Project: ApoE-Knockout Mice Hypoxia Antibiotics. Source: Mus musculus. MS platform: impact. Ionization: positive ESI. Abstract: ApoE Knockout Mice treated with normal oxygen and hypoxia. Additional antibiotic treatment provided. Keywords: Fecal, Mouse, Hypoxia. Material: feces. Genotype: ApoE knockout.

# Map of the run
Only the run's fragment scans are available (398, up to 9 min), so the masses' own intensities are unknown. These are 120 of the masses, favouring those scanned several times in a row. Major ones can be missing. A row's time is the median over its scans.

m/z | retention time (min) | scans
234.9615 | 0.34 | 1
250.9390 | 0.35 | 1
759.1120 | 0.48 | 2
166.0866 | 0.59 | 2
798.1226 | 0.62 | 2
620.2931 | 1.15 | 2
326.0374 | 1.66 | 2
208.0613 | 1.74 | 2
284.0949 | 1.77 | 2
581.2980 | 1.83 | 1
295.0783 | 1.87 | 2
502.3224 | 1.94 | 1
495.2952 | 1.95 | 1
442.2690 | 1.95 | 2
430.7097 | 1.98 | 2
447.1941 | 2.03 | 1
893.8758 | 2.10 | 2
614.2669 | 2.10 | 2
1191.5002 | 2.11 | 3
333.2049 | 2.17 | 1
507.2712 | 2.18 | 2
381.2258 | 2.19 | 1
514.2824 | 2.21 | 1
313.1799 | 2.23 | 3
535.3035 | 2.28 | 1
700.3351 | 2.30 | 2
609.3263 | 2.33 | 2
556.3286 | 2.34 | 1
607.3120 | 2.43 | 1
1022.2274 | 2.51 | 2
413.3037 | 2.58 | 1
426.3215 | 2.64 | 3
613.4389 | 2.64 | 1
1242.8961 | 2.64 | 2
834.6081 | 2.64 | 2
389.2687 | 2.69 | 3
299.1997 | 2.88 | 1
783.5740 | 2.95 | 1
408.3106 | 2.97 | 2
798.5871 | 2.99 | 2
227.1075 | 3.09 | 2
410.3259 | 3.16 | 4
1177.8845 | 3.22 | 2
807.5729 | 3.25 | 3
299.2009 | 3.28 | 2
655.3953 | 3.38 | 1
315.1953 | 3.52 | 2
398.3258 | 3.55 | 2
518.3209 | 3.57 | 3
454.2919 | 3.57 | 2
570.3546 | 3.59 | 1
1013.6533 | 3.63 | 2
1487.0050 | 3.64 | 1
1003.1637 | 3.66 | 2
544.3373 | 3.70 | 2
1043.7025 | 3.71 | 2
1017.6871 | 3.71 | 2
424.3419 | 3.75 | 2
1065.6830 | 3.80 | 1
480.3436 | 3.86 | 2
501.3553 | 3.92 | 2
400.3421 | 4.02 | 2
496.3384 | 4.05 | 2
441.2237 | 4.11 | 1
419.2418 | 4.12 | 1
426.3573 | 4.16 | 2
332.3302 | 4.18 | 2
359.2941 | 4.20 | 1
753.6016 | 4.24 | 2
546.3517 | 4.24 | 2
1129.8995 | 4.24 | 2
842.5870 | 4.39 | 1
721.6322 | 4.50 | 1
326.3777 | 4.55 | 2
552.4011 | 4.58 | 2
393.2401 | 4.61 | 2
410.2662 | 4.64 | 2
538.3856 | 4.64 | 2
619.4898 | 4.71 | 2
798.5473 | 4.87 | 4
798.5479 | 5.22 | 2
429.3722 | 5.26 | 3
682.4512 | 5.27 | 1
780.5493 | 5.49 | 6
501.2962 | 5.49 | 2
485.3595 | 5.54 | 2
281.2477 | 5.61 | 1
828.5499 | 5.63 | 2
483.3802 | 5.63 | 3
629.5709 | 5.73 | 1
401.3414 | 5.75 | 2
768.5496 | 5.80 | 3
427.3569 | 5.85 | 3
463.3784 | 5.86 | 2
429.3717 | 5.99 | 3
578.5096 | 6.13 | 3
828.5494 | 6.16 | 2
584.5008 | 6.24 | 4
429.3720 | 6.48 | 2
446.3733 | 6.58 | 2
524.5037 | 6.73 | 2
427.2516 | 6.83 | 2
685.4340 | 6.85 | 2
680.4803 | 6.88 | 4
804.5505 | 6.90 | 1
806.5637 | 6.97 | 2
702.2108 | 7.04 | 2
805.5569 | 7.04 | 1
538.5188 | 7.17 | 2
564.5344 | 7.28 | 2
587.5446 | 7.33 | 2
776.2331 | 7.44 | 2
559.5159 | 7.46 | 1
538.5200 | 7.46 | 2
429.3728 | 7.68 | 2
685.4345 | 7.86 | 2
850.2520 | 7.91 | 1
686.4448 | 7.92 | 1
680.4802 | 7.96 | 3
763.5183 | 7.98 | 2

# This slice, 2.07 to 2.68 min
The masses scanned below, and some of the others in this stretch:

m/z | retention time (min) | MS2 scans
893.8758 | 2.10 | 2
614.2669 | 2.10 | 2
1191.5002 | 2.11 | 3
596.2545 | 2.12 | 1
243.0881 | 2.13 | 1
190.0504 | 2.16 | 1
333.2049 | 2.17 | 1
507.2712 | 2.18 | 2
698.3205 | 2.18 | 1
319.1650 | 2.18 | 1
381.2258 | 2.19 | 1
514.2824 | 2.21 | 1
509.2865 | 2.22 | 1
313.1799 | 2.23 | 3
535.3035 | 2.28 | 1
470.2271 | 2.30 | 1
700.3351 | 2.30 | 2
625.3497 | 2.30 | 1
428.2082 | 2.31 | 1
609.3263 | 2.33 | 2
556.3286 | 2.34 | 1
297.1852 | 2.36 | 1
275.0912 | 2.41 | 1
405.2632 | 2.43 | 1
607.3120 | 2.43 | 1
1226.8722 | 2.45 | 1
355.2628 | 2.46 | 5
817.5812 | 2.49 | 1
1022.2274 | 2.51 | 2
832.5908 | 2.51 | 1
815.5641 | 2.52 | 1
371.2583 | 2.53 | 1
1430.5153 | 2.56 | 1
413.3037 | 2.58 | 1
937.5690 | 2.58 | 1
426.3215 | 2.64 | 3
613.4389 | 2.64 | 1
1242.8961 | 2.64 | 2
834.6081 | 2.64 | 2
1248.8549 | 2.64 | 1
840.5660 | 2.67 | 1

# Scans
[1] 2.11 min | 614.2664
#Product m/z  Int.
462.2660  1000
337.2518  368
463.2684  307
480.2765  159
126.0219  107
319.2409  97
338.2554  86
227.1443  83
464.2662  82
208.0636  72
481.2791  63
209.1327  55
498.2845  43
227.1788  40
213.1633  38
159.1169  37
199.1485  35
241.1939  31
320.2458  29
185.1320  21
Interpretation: Best ion formula, uncertain: C26H48NO11S2+. This ion alone may not settle the call.
Annotated peaks: 126.0219 = C2H8NO3S+; 208.0636 = C7H14NO4S+; 209.1327 = C16H17+; 227.1443 = C16H19O+; 227.1788 = C17H23+; 319.2409 = C24H31+; 337.2518 = C24H33O+

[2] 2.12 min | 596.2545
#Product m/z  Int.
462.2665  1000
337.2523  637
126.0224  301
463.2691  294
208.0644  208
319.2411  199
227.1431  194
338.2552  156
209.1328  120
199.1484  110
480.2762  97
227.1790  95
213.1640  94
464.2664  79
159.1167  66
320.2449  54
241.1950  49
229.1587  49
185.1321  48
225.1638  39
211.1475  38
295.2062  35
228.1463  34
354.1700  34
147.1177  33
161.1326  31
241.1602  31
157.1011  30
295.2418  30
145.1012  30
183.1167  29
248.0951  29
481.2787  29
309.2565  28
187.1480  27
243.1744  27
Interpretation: Tentatively 3-Sulfocholyltaurine, CC(CCC(=O)NCCS(=O)(=O)O)C1CCC2C3C(O)CC4CC(OS(=O)(=O)O)CCC4(C)C3CC(O)C12C or a related isomer (C26H45NO10S2, [M+H]+).
Candidates for C26H45NO10S2 [M+H]+, with the chance of each: 3-Sulfocholyltaurine, CC(CCC(=O)NCCS(=O)(=O)O)C1CCC2C3C(O)CC4CC(OS(=O)(=O)O)CCC4(C)C3CC(O)C12C, p=40%; CC(CCC(=O)NCCS(=O)(=O)O)C1CCC2C3C(OS(=O)(=O)O)CC4CC(O)CCC4(C)C3CC(O)C12C, p=13%; CC(CCC(=O)NCCS(=O)(=O)O)C1CCC2C3C(OS(=O)(=O)O)C(O)C4CC(O)CCC4(C)C3CCC12C, p=6%; something else, p=41%
Annotated peaks: 126.0224 = C2H8NO3S+; 159.1167 = C12H15+; 185.1321 = C14H17+; 199.1484 = C15H19+; 208.0644 = C7H14NO4S+; 209.1328 = C16H17+; 213.1640 = C16H21+; 227.1431 = C16H19O+; 227.1790 = C17H23+; 229.1587 = C16H21O+; 241.1950 = C18H25+; 319.2411 = C24H31+; 337.2523 = C24H33O+

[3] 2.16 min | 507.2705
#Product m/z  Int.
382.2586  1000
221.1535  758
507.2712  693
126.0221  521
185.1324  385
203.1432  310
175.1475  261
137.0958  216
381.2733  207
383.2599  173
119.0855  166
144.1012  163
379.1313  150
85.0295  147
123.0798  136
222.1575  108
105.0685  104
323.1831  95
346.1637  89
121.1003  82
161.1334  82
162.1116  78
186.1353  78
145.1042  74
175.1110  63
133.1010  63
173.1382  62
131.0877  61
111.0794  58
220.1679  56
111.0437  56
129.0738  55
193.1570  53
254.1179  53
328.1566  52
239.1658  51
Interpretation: Best ion formula, uncertain: C23H43N2O8S+.
Annotated peaks: 85.0295 = C4H5O2+; 111.0437 = C6H7O2+; 119.0855 = C9H11+; 121.1003 = C9H13+; 123.0798 = C8H11O+; 126.0221 = C2H8NO3S+; 129.0738 = C7H13S+; 133.1010 = C10H13+; 137.0958 = C9H13O+; 144.1012 = C7H14NO2+; 161.1334 = C12H17+; 162.1116 = C7H16NO3+; 175.1110 = C12H15O+; 175.1475 = C13H19+; 185.1324 = C14H17+; 203.1432 = C14H19O+; 221.1535 = C14H21O2+; 239.1658 = C14H23O3+; 254.1179 = C16H16NO2+; 323.1831 = C13H27N2O7+ loss of C10H16OS; 328.1566 = C16H26NO4S+ loss of C7H17NO4; 379.1313 = C15H25NO8S+•; 381.2733 = C21H37N2O4+ loss of C2H6O4S; 382.2586 = C21H36NO5+ loss of C2H7NO3S; 507.2712 = C23H43N2O8S+ precursor

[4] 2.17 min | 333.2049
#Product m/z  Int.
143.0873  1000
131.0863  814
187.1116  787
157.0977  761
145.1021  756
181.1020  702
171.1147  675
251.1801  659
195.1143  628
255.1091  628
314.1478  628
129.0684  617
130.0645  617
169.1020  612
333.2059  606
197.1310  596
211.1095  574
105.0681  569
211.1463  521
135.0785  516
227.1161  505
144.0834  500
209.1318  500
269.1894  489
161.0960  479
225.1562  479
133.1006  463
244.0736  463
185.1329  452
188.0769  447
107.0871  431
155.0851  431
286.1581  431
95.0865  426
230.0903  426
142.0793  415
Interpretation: Ion C20H29O4+, likely [M+H]+ of C20H28O4; structure open.

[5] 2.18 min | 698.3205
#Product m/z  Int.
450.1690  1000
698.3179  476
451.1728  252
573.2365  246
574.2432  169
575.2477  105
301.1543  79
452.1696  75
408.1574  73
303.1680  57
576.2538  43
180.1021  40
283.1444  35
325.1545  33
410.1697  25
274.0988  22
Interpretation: Ion C35H48N5O8S+, likely [M+H]+ of C35H47N5O8S; structure open.
Candidates for C35H47N5O8S [M+H]+, with the chance of each: C=CC1=C(C)C(Cc2[nH]c(Cc3[nH]c(CC4NC(=O)C(CC)=C4C)c(C)c3CCC(=O)O)c(CCC(=O)NCCS(=O)(=O)O)c2C)NC1=O (in silico), p=15%; something else, p=85%
Annotated peaks: 180.1021 = C10H14NO2+; 452.1696 = C25H26NO7+; 573.2365 = C28H37N4O7S+ loss of C7H11NO; 574.2432 = C33H36NO8+; 698.3179 = C35H48N5O8S+ precursor

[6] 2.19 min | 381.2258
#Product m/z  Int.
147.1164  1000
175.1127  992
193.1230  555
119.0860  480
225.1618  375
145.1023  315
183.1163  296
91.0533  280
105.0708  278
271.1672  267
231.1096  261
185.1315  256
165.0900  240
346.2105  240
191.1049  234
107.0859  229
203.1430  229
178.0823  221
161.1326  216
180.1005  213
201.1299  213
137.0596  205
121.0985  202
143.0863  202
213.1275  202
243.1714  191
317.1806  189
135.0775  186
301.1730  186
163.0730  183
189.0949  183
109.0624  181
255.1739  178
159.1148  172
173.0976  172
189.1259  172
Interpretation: Best ion formula, uncertain: C21H33O6+.

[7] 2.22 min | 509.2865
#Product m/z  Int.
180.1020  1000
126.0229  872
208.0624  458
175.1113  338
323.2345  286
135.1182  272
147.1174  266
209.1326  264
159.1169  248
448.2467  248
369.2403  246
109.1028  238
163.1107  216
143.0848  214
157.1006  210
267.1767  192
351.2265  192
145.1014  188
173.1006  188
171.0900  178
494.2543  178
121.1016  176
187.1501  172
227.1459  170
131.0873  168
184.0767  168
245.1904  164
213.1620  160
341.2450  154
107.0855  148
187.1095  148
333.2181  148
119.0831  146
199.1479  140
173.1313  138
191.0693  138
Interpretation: Ion C23H45N2O8S+, likely [M+H]+ of C23H44N2O8S; structure open. A better scan would help confirm this.
Candidates for C23H44N2O8S [M+H]+, with the chance of each: C[N+](C)(C)CC(CC(=O)[O-])OC(=O)CCCCCCCCCCCCC(=O)NCCS(=O)(=O)O (in silico), p=18%; something else, p=82%
Annotated peaks: 107.0855 = C8H11+; 121.1016 = C9H13+; 126.0229 = C2H8NO3S+; 143.0848 = C11H11+; 145.1014 = C11H13+; 147.1174 = C11H15+; 157.1006 = C12H13+; 159.1169 = C12H15+; 173.1006 = C9H17OS+; 175.1113 = C12H15O+; 180.1020 = C10H14NO2+; 184.0767 = C12H10NO+; 191.0693 = C11H11O3+; 199.1479 = C15H19+; 208.0624 = C13H8N2O+•; 227.1459 = C13H23OS+; 245.1904 = C17H25O+; 267.1767 = C16H27OS+; 323.2345 = C18H31N2O3+; 341.2450 = C18H33N2O4+ loss of C5H12O4S

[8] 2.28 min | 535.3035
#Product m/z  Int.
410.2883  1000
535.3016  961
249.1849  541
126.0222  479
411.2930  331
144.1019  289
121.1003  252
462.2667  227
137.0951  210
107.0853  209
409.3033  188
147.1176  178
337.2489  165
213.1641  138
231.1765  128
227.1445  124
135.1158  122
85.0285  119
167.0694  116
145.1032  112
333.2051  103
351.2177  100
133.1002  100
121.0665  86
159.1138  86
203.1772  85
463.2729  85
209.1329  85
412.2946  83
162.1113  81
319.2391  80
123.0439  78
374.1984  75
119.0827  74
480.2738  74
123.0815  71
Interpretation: Ion C25H47N2O8S+, likely [M+H]+ of C25H46N2O8S; structure open.
Candidates for C25H46N2O8S [M+H]+, with the chance of each: C[N+](C)(C)CC(CC(=O)[O-])OC(=O)CCCCCCCC=CCCCCCC(=O)NCCS(=O)(=O)O (in silico), p=21%; something else, p=79%
Annotated peaks: 85.0285 = C4H5O2+; 107.0853 = C8H11+; 119.0827 = C4H11N2O2+; 121.1003 = C9H13+; 123.0439 = C7H7O2+; 123.0815 = C8H11O+; 126.0222 = C2H8NO3S+; 144.1019 = C7H14NO2+; 147.1176 = C11H15+; 159.1138 = C7H15N2O2+; 167.0694 = C9H11O3+; 213.1641 = C16H21+; 227.1445 = C16H19O+; 231.1765 = C13H27OS+; 249.1849 = C16H25O2+; 319.2391 = C19H31N2O2+; 337.2489 = C19H33N2O3+ loss of C6H14O5S; 351.2177 = C20H31O5+; 374.1984 = C18H32NO5S+ loss of C7H15NO3; 535.3016 = C25H47N2O8S+ precursor

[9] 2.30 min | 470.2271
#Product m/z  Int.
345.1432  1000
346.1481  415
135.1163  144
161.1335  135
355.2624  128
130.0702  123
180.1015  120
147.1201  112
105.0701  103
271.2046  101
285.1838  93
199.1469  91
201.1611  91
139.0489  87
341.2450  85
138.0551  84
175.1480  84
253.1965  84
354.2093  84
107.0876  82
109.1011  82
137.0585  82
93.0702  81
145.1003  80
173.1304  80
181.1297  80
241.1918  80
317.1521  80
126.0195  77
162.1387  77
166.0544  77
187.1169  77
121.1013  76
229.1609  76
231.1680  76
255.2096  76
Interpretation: Fragments with one fitting formula: 161.1335 C12H17+, 135.1163 C10H15+, 126.0195 C5H4NO3+, 121.1013 C9H13+, 109.1011 C8H13+, 105.0701 C8H9+, 93.0702 C7H9+. No formula scored well. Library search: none.

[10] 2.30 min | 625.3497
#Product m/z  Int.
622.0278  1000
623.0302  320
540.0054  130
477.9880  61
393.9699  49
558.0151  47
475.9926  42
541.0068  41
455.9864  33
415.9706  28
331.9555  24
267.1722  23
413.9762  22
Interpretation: Best ion formula, uncertain: C40H49O6+. A better scan would help confirm this. Some main peaks are unassigned, so the spectrum may be mixed.

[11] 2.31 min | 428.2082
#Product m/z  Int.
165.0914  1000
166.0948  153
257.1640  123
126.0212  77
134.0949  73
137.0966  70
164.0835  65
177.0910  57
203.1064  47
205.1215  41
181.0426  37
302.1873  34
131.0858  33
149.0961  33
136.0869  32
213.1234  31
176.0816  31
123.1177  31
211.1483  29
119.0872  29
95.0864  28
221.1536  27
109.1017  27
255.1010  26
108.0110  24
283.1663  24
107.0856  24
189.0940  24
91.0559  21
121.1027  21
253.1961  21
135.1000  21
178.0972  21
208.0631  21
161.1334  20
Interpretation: Ion C21H34NO6S+, likely [M+H]+ of C21H33NO6S; structure open. A better scan would help confirm this.
Annotated peaks: 126.0212 = C2H8NO3S+; 137.0966 = C9H13O+; 165.0914 = C10H13O2+; 177.0910 = C11H13O2+; 203.1064 = C13H15O2+; 205.1215 = C13H17O2+

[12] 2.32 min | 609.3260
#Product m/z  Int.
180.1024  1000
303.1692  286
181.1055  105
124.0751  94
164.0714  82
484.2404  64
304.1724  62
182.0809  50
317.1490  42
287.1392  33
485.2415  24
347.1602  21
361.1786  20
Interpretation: Ion C33H45N4O7+, likely [M+H]+ of C33H44N4O7; structure open. Class: Tetrapyrroles and derivatives.
Annotated peaks: 124.0751 = C7H10NO+; 164.0714 = C9H10NO2+; 180.1024 = C10H14NO2+; 182.0809 = C9H12NO3+; 303.1692 = C17H23N2O3+; 317.1490 = C17H21N2O4+

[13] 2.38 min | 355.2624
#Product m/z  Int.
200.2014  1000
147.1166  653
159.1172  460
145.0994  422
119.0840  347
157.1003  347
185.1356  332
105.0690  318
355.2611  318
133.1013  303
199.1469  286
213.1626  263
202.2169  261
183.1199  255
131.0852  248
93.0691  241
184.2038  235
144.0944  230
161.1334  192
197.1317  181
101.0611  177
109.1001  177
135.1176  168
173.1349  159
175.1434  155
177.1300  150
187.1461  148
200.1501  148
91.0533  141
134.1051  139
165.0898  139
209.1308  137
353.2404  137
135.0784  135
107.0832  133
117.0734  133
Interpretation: The ion is C24H35O2+. A better scan would help confirm this.

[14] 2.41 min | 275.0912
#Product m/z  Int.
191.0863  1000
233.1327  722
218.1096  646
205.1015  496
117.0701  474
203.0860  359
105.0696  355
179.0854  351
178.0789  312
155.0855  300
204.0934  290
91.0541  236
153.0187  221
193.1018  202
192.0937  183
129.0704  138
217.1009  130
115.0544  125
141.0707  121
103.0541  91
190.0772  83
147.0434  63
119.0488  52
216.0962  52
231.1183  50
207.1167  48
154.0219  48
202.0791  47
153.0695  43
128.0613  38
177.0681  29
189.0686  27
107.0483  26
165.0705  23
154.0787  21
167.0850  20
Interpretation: Best ion formula, uncertain: C15H15O5+.

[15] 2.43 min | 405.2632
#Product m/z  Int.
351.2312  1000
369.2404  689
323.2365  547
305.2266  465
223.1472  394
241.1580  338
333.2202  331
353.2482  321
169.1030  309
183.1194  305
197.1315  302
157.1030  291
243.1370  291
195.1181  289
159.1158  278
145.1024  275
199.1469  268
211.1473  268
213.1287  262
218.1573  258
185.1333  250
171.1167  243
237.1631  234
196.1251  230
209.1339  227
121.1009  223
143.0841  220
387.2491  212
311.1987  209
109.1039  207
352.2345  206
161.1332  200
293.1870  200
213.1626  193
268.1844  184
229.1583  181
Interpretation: [M+H]+ of C24H36O5; probably 3a-7,12-diketo-cholanic-acid, CC(CCC(=O)O)C1CCC2C3C(=O)CC4CC(O)CCC4(C)C3CC(=O)C12C or a near isomer.
Candidates for C24H36O5 [M+H]+, with the chance of each: 3a-7,12-diketo-cholanic-acid, CC(CCC(=O)O)C1CCC2C3C(=O)CC4CC(O)CCC4(C)C3CC(=O)C12C, p=43%; CC(CCC(=O)O)C1CC(=O)C2=C3CCC4CC(O)CCC4(C)C3CC(O)C21C, p=5%; CC12CCC(O)CC1CC(=O)C1(C)C2CC(=O)C2(C)C(CCCC(=O)O)CCC21, p=5%; 3alpha-Hydroxy-11,12-dioxo-5beta-cholan-24-oic Acid, CC(CCC(=O)O)C1CCC2C3CCC4CC(O)CCC4(C)C3C(=O)C(=O)C12C, p=4%; 2beta,3beta-Dihydroxy-6-oxo-5alpha-chol-7-en-24-oic acid, CC(CCC(=O)O)C1CCC2C3=CC(=O)C4CC(O)C(O)CC4(C)C3CCC21C, p=3%; something else, p=40%
Annotated peaks: 121.1009 = C9H13+; 145.1024 = C11H13+; 161.1332 = C12H17+; 171.1167 = C13H15+; 185.1333 = C14H17+; 195.1181 = C15H15+; 196.1251 = C15H16+•; 197.1315 = C15H17+; 209.1339 = C16H17+; 211.1473 = C16H19+ loss of C8H18O5; 213.1287 = C15H17O+ loss of C9H20O4; 229.1583 = C16H21O+ loss of C8H16O4; 241.1580 = C17H21O+ loss of C7H16O4; 243.1370 = C16H19O2+ loss of C8H18O3; 305.2266 = C23H29+; 323.2365 = C23H31O+; 333.2202 = C24H29O+; 351.2312 = C24H31O2+ loss of 3 H2O

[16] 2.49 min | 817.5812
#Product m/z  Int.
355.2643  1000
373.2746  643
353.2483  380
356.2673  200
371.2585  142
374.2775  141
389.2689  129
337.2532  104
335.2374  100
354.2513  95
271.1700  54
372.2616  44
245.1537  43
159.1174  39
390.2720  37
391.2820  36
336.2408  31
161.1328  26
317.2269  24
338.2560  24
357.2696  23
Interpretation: The ion is C48H81O10+.
Annotated peaks: 245.1537 = C16H21O2+; 271.1700 = C18H23O2+; 335.2374 = C24H31O+; 337.2532 = C24H33O+; 353.2483 = C24H33O2+; 355.2643 = C24H35O2+; 371.2585 = C24H35O3+; 373.2746 = C24H37O3+; 389.2689 = C24H37O4+

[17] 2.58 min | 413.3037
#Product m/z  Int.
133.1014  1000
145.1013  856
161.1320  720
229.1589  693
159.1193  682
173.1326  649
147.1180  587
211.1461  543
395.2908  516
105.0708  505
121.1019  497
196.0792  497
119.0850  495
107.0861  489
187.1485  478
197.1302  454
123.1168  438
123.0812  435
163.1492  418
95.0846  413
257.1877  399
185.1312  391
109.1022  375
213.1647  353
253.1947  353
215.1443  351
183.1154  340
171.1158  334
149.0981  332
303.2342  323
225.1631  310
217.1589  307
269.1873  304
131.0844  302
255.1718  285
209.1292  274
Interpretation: Best ion formula, uncertain: C27H41O3+.
Annotated peaks: 95.0846 = C7H11+; 105.0708 = C8H9+; 107.0861 = C8H11+; 109.1022 = C8H13+; 119.0850 = C9H11+; 121.1019 = C9H13+; 123.0812 = C8H11O+; 123.1168 = C9H15+; 133.1014 = C10H13+; 145.1013 = C11H13+; 147.1180 = C11H15+; 161.1320 = C12H17+; 163.1492 = C12H19+; 173.1326 = C13H17+; 187.1485 = C14H19+; 213.1647 = C16H21+; 215.1443 = C15H19O+ loss of C12H22O2; 217.1589 = C15H21O+ loss of C12H20O2; 225.1631 = C17H21+ loss of C10H20O3; 229.1589 = C16H21O+ loss of C11H20O2; 253.1947 = C19H25+ loss of C8H16O3; 303.2342 = C20H31O2+ loss of C7H10O

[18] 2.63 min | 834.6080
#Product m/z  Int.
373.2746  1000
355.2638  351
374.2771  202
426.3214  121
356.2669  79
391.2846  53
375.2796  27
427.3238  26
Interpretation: The ion is C48H84NO10+.
Annotated peaks: 355.2638 = C24H35O2+; 373.2746 = C24H37O3+; 391.2846 = C24H39O4+; 426.3214 = C24H44NO5+

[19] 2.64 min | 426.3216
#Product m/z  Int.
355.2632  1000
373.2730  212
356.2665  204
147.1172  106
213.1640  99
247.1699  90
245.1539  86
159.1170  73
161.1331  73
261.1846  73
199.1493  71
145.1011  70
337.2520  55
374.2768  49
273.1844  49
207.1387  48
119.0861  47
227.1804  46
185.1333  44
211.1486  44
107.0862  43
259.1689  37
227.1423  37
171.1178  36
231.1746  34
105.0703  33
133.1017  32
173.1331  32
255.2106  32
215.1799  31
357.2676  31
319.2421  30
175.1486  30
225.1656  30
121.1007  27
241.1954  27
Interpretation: C24H40O5, [M+NH4]+: cholic acid or an isomer (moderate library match). C1(C(C)CCC(=O)O)CCC2C3C(O)CC4CC(O)CCC4(C)C3CC(O)C12C.
Annotated peaks: 105.0703 = C8H9+; 107.0862 = C8H11+; 119.0861 = C9H11+; 121.1007 = C9H13+; 133.1017 = C10H13+; 145.1011 = C11H13+; 147.1172 = C11H15+; 159.1170 = C12H15+; 161.1331 = C12H17+; 171.1178 = C13H15+; 173.1331 = C13H17+; 185.1333 = C14H17+; 199.1493 = C15H19+; 211.1486 = C16H19+; 213.1640 = C16H21+; 215.1799 = C16H23+; 227.1423 = C16H19O+; 227.1804 = C17H23+; 337.2520 = C24H33O+; 355.2632 = C24H35O2+; 373.2730 = C24H37O3+ loss of 2 H2O + NH3

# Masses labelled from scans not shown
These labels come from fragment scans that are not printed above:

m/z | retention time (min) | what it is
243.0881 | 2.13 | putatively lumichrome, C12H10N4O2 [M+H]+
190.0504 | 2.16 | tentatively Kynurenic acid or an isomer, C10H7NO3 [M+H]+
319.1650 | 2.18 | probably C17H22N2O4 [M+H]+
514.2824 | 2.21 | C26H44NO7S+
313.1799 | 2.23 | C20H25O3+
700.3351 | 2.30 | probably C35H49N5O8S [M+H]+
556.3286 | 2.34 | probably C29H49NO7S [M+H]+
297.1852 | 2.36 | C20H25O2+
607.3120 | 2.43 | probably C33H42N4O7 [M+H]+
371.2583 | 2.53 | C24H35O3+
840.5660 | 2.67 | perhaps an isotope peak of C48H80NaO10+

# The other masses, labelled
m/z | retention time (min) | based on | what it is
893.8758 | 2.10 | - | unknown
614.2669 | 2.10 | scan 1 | tentatively C26H48NO11S2+
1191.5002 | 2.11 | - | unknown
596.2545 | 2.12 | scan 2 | tentatively 3-Sulfocholyltaurine or an isomer, C26H45NO10S2 [M+H]+
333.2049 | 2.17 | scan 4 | probably C20H28O4 [M+H]+
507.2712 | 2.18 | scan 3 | tentatively C23H43N2O8S+
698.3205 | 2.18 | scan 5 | probably C35H47N5O8S [M+H]+
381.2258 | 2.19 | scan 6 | tentatively C21H33O6+
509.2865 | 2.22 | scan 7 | probably C23H44N2O8S [M+H]+
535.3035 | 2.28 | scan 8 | probably C25H46N2O8S [M+H]+
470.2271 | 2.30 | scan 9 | unknown
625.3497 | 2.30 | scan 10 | tentatively C40H49O6+ (the spectrum may be mixed)
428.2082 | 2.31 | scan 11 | probably C21H33NO6S [M+H]+
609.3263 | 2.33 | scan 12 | probably C33H44N4O7 [M+H]+
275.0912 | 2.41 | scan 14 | tentatively C15H15O5+
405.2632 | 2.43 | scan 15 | likely 3a-7,12-diketo-cholanic-acid or an isomer, C24H36O5 [M+H]+
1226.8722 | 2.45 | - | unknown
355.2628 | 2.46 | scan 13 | probably C24H35O2+
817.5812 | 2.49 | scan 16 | C48H81O10+
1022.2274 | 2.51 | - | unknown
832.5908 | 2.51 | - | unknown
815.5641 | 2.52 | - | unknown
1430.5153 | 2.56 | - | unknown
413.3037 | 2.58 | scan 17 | tentatively C27H41O3+
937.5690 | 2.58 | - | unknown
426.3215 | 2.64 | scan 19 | tentatively cholic acid or an isomer, C24H40O5 [M+NH4]+
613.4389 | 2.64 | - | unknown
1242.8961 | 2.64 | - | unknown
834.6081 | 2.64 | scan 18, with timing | probably [2M+NH4]+ of the molecule that gives 426.3215 (tentatively cholic acid or an isomer)
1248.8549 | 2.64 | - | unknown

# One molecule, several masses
- At 2.64 min, 2 masses probably come from one molecule, tentatively cholic acid or an isomer (C24H40O5): 426.3215 [M+NH4]+ and 834.6081 [2M+NH4]+.